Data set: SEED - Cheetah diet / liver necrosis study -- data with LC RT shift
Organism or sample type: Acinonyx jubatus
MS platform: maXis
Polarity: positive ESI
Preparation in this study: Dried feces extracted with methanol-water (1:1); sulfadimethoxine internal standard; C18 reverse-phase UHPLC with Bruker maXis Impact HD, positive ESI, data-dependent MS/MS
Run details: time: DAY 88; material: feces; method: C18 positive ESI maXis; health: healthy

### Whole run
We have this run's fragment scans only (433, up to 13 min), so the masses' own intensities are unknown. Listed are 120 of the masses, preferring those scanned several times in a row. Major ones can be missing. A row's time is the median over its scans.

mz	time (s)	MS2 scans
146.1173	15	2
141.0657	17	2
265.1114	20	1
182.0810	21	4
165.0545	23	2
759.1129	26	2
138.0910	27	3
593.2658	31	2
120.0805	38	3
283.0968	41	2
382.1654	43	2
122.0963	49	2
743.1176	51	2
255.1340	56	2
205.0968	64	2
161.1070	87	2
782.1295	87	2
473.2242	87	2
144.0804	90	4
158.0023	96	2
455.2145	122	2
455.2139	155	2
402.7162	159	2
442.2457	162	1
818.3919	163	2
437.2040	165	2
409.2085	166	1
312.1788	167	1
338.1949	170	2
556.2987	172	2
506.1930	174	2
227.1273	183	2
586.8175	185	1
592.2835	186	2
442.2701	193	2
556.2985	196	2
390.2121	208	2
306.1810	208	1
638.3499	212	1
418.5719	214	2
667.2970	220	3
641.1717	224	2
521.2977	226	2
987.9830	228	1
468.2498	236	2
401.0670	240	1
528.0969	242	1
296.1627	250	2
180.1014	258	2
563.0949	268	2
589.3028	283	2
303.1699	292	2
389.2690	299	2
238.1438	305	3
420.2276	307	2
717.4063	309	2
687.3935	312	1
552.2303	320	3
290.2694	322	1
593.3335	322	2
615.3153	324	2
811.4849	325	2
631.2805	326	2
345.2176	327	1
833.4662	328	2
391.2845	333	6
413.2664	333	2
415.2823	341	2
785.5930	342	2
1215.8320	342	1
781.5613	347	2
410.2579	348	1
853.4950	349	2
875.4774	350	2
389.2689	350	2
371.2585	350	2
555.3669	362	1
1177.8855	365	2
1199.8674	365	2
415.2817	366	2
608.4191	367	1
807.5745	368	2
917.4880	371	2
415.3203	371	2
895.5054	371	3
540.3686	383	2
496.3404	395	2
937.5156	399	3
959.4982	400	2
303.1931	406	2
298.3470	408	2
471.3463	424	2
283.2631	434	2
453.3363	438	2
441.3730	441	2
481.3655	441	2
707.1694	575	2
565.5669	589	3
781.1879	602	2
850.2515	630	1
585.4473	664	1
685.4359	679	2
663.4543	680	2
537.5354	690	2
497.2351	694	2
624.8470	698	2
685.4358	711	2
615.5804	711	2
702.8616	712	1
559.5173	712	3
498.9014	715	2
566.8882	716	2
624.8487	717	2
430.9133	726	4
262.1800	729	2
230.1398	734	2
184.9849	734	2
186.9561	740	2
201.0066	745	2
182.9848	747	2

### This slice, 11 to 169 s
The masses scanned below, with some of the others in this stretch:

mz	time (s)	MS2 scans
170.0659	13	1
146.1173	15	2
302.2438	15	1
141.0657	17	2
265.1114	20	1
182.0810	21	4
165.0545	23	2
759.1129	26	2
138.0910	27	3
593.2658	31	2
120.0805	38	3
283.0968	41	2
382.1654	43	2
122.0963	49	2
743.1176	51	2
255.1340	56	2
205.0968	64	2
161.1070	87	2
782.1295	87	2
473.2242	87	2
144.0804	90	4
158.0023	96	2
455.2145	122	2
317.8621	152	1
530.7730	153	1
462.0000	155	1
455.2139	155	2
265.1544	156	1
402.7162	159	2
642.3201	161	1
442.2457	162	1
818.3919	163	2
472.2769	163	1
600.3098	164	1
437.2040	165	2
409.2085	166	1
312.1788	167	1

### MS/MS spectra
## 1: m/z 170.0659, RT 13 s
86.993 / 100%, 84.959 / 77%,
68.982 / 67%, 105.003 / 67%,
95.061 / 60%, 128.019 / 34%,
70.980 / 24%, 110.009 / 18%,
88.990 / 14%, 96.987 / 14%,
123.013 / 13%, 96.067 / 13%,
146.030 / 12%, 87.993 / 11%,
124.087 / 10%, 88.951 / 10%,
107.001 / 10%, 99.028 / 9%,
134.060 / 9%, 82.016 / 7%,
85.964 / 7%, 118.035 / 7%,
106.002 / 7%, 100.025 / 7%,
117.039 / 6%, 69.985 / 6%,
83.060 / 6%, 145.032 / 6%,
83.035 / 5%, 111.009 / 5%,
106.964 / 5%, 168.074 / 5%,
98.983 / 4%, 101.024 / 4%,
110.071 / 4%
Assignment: Precursor loses C3H6 to 128.019. No formula scored well. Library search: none.

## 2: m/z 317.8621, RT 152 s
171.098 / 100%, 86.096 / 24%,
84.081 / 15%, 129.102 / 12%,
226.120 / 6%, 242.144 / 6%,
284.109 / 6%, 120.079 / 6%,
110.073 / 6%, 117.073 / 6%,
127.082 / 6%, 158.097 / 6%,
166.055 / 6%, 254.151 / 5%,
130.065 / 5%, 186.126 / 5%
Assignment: By mass alone: 86.096 C5H12N+. Possible markers: 86.096 (leucine or isoleucine immonium). No formula scored well. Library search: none.

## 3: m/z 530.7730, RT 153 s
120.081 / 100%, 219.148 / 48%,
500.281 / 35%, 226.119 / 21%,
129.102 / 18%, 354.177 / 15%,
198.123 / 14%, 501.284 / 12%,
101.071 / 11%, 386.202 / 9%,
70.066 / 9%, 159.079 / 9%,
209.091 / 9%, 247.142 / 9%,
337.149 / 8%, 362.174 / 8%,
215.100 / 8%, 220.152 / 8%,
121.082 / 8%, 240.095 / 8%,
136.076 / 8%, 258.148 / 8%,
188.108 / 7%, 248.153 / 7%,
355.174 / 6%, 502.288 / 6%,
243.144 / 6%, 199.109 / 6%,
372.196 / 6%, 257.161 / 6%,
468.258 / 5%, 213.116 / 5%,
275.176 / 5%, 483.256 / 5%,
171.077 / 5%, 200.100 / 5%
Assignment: By mass alone: 171.077 C7H11N2O3+, 136.076 C8H10NO+, 129.102 C6H13N2O+, 120.081 C8H10N+, 101.071 C4H9N2O+. Possible markers: 120.081 (phenylalanine immonium). No formula scored well. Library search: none.

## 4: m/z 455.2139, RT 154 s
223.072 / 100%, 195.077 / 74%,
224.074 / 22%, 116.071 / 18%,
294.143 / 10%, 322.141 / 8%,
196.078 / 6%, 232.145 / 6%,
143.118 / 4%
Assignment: Ion formula probably C20H31N4O8+. The call may need more than this one scan.
Fragment ions: 116.071 C5H10NO2+; 143.118 C7H15N2O+; 195.077 C9H11N2O3+; 223.072 C10H11N2O4+; 294.143 C14H20N3O4+

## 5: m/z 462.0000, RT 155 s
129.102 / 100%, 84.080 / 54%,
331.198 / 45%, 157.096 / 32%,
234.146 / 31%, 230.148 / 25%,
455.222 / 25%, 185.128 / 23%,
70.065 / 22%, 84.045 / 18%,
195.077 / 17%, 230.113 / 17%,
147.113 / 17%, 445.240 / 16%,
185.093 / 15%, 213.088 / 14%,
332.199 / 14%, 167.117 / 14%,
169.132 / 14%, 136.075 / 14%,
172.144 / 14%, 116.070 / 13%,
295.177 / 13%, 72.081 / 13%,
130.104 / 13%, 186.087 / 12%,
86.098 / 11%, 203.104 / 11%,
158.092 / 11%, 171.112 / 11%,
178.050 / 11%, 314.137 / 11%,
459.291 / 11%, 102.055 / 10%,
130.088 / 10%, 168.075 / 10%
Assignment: By mass alone: 172.144 C8H18N3O+, 158.092 C6H12N3O2+, 147.113 C6H15N2O2+, 116.070 C5H10NO2+, 102.055 C4H8NO2+, 84.045 C4H6NO+, 72.081 C4H10N+, 70.065 C4H8N+. Possible markers: 84.045 (glutamate or glutamine fragment), 70.065 (proline immonium). No formula scored well. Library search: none.

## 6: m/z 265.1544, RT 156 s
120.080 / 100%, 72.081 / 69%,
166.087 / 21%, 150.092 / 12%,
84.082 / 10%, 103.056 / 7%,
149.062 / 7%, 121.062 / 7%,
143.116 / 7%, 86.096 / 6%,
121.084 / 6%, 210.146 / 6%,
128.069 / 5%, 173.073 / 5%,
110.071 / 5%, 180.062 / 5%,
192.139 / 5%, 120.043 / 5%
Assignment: [M+H]+ of C14H20N2O3; probably Phenylalanylvaline, CC(C)C(NC(=O)C(N)Cc1ccccc1)C(=O)O or a near isomer. This scan alone may not settle the call.
Fragment ions: 72.081 C4H10N+; 86.096 C5H12N+; 120.043 C7H6NO+; 120.080 C8H10N+; 128.069 C6H10NO2+; 150.092 C9H12NO+

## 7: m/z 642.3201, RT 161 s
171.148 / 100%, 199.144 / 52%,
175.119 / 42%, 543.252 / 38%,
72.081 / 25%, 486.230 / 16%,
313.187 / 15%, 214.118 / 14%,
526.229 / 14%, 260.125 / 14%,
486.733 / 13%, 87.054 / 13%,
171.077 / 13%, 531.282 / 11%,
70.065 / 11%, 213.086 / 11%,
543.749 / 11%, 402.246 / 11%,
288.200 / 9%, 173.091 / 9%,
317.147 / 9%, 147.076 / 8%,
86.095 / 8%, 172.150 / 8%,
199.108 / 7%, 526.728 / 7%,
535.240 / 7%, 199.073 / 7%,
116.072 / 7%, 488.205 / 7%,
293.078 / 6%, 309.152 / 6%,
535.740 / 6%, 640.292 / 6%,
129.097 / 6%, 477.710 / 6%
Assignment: By mass alone: 171.077 C7H11N2O3+, 147.076 C5H11N2O3+, 72.081 C4H10N+, 70.065 C4H8N+. No formula scored well. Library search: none.

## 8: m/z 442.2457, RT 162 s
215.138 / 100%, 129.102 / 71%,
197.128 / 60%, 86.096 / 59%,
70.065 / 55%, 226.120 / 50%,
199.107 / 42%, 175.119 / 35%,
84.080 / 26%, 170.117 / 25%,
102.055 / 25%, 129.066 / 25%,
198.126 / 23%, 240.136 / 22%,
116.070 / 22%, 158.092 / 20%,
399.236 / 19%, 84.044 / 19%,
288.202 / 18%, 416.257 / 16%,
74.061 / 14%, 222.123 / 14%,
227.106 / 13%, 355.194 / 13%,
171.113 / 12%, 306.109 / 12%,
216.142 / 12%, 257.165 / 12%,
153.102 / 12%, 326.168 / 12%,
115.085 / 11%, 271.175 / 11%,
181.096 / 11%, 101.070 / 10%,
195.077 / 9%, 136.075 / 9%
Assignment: By mass alone: 153.102 C8H13N2O+, 136.075 C8H10NO+, 129.102 C6H13N2O+, 129.066 C5H9N2O2+, 116.070 C5H10NO2+, 102.055 C4H8NO2+, 101.070 C4H9N2O+, 86.096 C5H12N+, 84.080 C5H10N+, 84.044 C4H6NO+, 70.065 C4H8N+. Possible markers: 86.096 (leucine or isoleucine immonium), 84.080 (lysine or pipecolate immonium), 84.044 (glutamate or glutamine fragment). No formula scored well. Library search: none.

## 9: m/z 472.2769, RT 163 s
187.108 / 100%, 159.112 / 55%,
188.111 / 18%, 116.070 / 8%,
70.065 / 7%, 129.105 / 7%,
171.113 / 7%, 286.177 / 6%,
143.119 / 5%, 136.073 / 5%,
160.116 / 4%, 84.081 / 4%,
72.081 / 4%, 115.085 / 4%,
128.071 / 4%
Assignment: Ion formula probably C21H38N5O7+.
Fragment ions: 70.065 C4H8N+; 72.081 C4H10N+; 84.081 C5H10N+; 116.070 C5H10NO2+; 159.112 C7H15N2O2+; 171.113 C8H15N2O2+; 187.108 C8H15N2O3+

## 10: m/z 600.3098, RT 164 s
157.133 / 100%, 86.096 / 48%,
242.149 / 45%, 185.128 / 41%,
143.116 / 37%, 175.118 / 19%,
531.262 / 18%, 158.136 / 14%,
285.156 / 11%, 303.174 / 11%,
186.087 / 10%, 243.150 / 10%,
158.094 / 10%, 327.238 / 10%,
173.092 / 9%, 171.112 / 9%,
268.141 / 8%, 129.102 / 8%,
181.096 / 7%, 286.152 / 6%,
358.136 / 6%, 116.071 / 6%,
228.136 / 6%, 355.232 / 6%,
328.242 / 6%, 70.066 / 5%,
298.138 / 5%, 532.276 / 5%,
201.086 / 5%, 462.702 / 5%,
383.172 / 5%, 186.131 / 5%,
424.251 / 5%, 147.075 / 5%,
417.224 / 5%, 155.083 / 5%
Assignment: By mass alone: 171.112 C8H15N2O2+, 157.133 C8H17N2O+, 129.102 C6H13N2O+, 116.071 C5H10NO2+, 86.096 C5H12N+. Possible markers: 86.096 (leucine or isoleucine immonium). No formula scored well. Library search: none.

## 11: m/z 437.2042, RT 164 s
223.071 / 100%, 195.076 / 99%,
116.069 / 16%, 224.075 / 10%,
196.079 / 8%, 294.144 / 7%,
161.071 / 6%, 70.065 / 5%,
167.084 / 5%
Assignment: Ion formula probably C20H29N4O7+.
Fragment ions: 70.065 C4H8N+; 161.071 C9H9N2O+; 195.076 C9H11N2O3+; 223.071 C10H11N2O4+; 294.144 C14H20N3O4+

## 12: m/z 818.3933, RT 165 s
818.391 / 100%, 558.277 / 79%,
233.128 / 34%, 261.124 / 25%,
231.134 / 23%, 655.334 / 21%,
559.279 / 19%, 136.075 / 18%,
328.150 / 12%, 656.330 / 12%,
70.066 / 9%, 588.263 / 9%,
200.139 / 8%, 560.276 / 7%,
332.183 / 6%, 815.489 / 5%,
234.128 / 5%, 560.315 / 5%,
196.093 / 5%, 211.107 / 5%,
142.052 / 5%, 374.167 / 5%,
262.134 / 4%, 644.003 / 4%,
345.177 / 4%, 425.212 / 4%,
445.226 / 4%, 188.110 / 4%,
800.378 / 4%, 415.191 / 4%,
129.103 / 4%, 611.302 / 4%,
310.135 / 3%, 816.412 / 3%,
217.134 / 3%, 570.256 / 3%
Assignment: Ion formula probably C38H56N7O13+.
Fragment ions: 70.066 C4H8N+; 136.075 C8H10NO+; 200.139 C9H18N3O2+; 211.107 C10H15N2O3+; 217.134 C13H17N2O+; 233.128 C13H17N2O2+; 234.128 C17H16N+; 261.124 C14H17N2O3+; 262.134 C17H16N3+; 310.135 C9H20N5O7+; 332.183 C15H22N7O2+; 345.177 C14H25N4O6+; 374.167 C14H24N5O7+; 558.277 C24H40N5O10+; 611.302 C27H43N6O10+; 800.378 C38H54N7O12+; 818.391 precursor

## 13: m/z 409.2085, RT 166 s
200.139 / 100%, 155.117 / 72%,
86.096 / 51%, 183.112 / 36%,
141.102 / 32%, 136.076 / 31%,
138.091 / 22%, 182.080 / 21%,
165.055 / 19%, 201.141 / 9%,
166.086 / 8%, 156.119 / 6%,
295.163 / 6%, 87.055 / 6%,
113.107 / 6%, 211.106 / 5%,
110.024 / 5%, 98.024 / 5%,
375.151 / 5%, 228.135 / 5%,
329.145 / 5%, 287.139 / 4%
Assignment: Tentatively Asn-Leu-Tyr, CC(C)CC(NC(=O)C(N)CC(N)=O)C(=O)NC(Cc1ccc(O)cc1)C(=O)O or a related isomer (C19H28N4O6, [M+H]+).
Fragment ions: 86.096 C5H12N+; 87.055 C3H7N2O+; 98.024 C4H4NO2+; 110.024 C5H4NO2+; 113.107 C6H13N2+; 136.076 C8H10NO+; 138.091 C8H12NO+; 141.102 C7H13N2O+; 155.117 C8H15N2O+; 165.055 C9H9O3+; 166.086 C9H12NO2+; 182.080 C9H12NO3+; 183.112 C9H15N2O2+; 200.139 C9H18N3O2+; 211.106 C10H15N2O3+; 228.135 C10H18N3O3+; 287.139 C16H19N2O3+; 329.145 C13H21N4O6+
Ranked candidates for C19H28N4O6 [M+H]+: 0.42 Asn-Leu-Tyr, CC(C)CC(NC(=O)C(N)CC(N)=O)C(=O)NC(Cc1ccc(O)cc1)C(=O)O; 0.10 Asn-Ile-Tyr, CCC(C)C(NC(=O)C(N)CC(N)=O)C(=O)NC(Cc1ccc(O)cc1)C(=O)O; 0.48 other

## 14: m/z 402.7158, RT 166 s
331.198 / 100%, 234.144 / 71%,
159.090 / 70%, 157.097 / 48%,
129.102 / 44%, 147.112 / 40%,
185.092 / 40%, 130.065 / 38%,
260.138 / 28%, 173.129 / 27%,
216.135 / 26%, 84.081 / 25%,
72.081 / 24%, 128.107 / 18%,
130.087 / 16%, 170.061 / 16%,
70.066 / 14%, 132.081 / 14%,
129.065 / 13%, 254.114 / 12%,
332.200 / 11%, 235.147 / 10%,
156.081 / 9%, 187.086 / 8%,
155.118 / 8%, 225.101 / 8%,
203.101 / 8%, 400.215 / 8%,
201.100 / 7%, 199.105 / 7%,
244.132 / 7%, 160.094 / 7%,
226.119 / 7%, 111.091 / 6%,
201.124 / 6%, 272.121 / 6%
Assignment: By mass alone: 157.097 C7H13N2O2+, 156.081 C11H10N+, 155.118 C8H15N2O+, 147.112 C6H15N2O2+, 132.081 C9H10N+, 130.065 C9H8N+, 129.102 C6H13N2O+, 129.065 C5H9N2O2+, 128.107 C7H14NO+, 111.091 C6H11N2+, 84.081 C5H10N+, 72.081 C4H10N+. Possible markers: 130.065 (indole methylene), 84.081 (lysine or pipecolate immonium). No formula scored well. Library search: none.

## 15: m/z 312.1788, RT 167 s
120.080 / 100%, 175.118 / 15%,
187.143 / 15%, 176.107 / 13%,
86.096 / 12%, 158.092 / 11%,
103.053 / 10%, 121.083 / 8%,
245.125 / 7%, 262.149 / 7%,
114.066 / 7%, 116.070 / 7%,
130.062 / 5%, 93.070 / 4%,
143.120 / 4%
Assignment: By mass alone: 120.080 C8H10N+, 116.070 C5H10NO2+, 114.066 C4H8N3O+, 86.096 C5H12N+. Possible markers: 120.080 (phenylalanine immonium). No formula scored well. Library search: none.

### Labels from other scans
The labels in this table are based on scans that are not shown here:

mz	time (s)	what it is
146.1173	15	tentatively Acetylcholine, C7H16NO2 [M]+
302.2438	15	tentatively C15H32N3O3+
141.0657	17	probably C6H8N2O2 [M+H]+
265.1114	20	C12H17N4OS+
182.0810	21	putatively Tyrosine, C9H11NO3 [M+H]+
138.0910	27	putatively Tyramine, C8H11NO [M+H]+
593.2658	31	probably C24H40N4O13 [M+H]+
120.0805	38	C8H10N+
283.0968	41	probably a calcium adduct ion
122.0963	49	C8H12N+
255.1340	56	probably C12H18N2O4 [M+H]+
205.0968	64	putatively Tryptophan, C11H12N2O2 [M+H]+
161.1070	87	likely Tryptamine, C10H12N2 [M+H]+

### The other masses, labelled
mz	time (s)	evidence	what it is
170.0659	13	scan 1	unassigned
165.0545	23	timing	probably [M+H-NH3]+ of the molecule that gives 182.0810 (putatively Tyrosine)
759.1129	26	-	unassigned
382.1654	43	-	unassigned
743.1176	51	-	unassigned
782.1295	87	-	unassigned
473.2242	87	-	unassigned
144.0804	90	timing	probably [M+H-NH3]+ of the molecule that gives 161.1070 (likely Tryptamine)
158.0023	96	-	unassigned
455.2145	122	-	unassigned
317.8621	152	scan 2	unassigned
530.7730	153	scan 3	unassigned
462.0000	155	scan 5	unassigned
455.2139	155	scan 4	tentatively C20H31N4O8+
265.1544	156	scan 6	likely Phenylalanylvaline or an isomer, C14H20N2O3 [M+H]+
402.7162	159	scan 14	unassigned
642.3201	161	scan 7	unassigned
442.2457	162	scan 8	unassigned
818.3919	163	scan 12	tentatively C38H56N7O13+
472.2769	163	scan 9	tentatively C21H38N5O7+
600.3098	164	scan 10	unassigned
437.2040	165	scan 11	tentatively C20H29N4O7+
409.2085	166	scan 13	tentatively Asn-Leu-Tyr or an isomer, C19H28N4O6 [M+H]+
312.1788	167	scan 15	unassigned

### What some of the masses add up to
- At 21 s, 2 masses probably come from one molecule, putatively Tyrosine (C9H11NO3): 182.0810 [M+H]+ and 165.0545 [M+H-NH3]+.
- At 87 s, 2 masses probably come from one molecule, likely Tryptamine (C10H12N2): 161.1070 [M+H]+ and 144.0804 [M+H-NH3]+.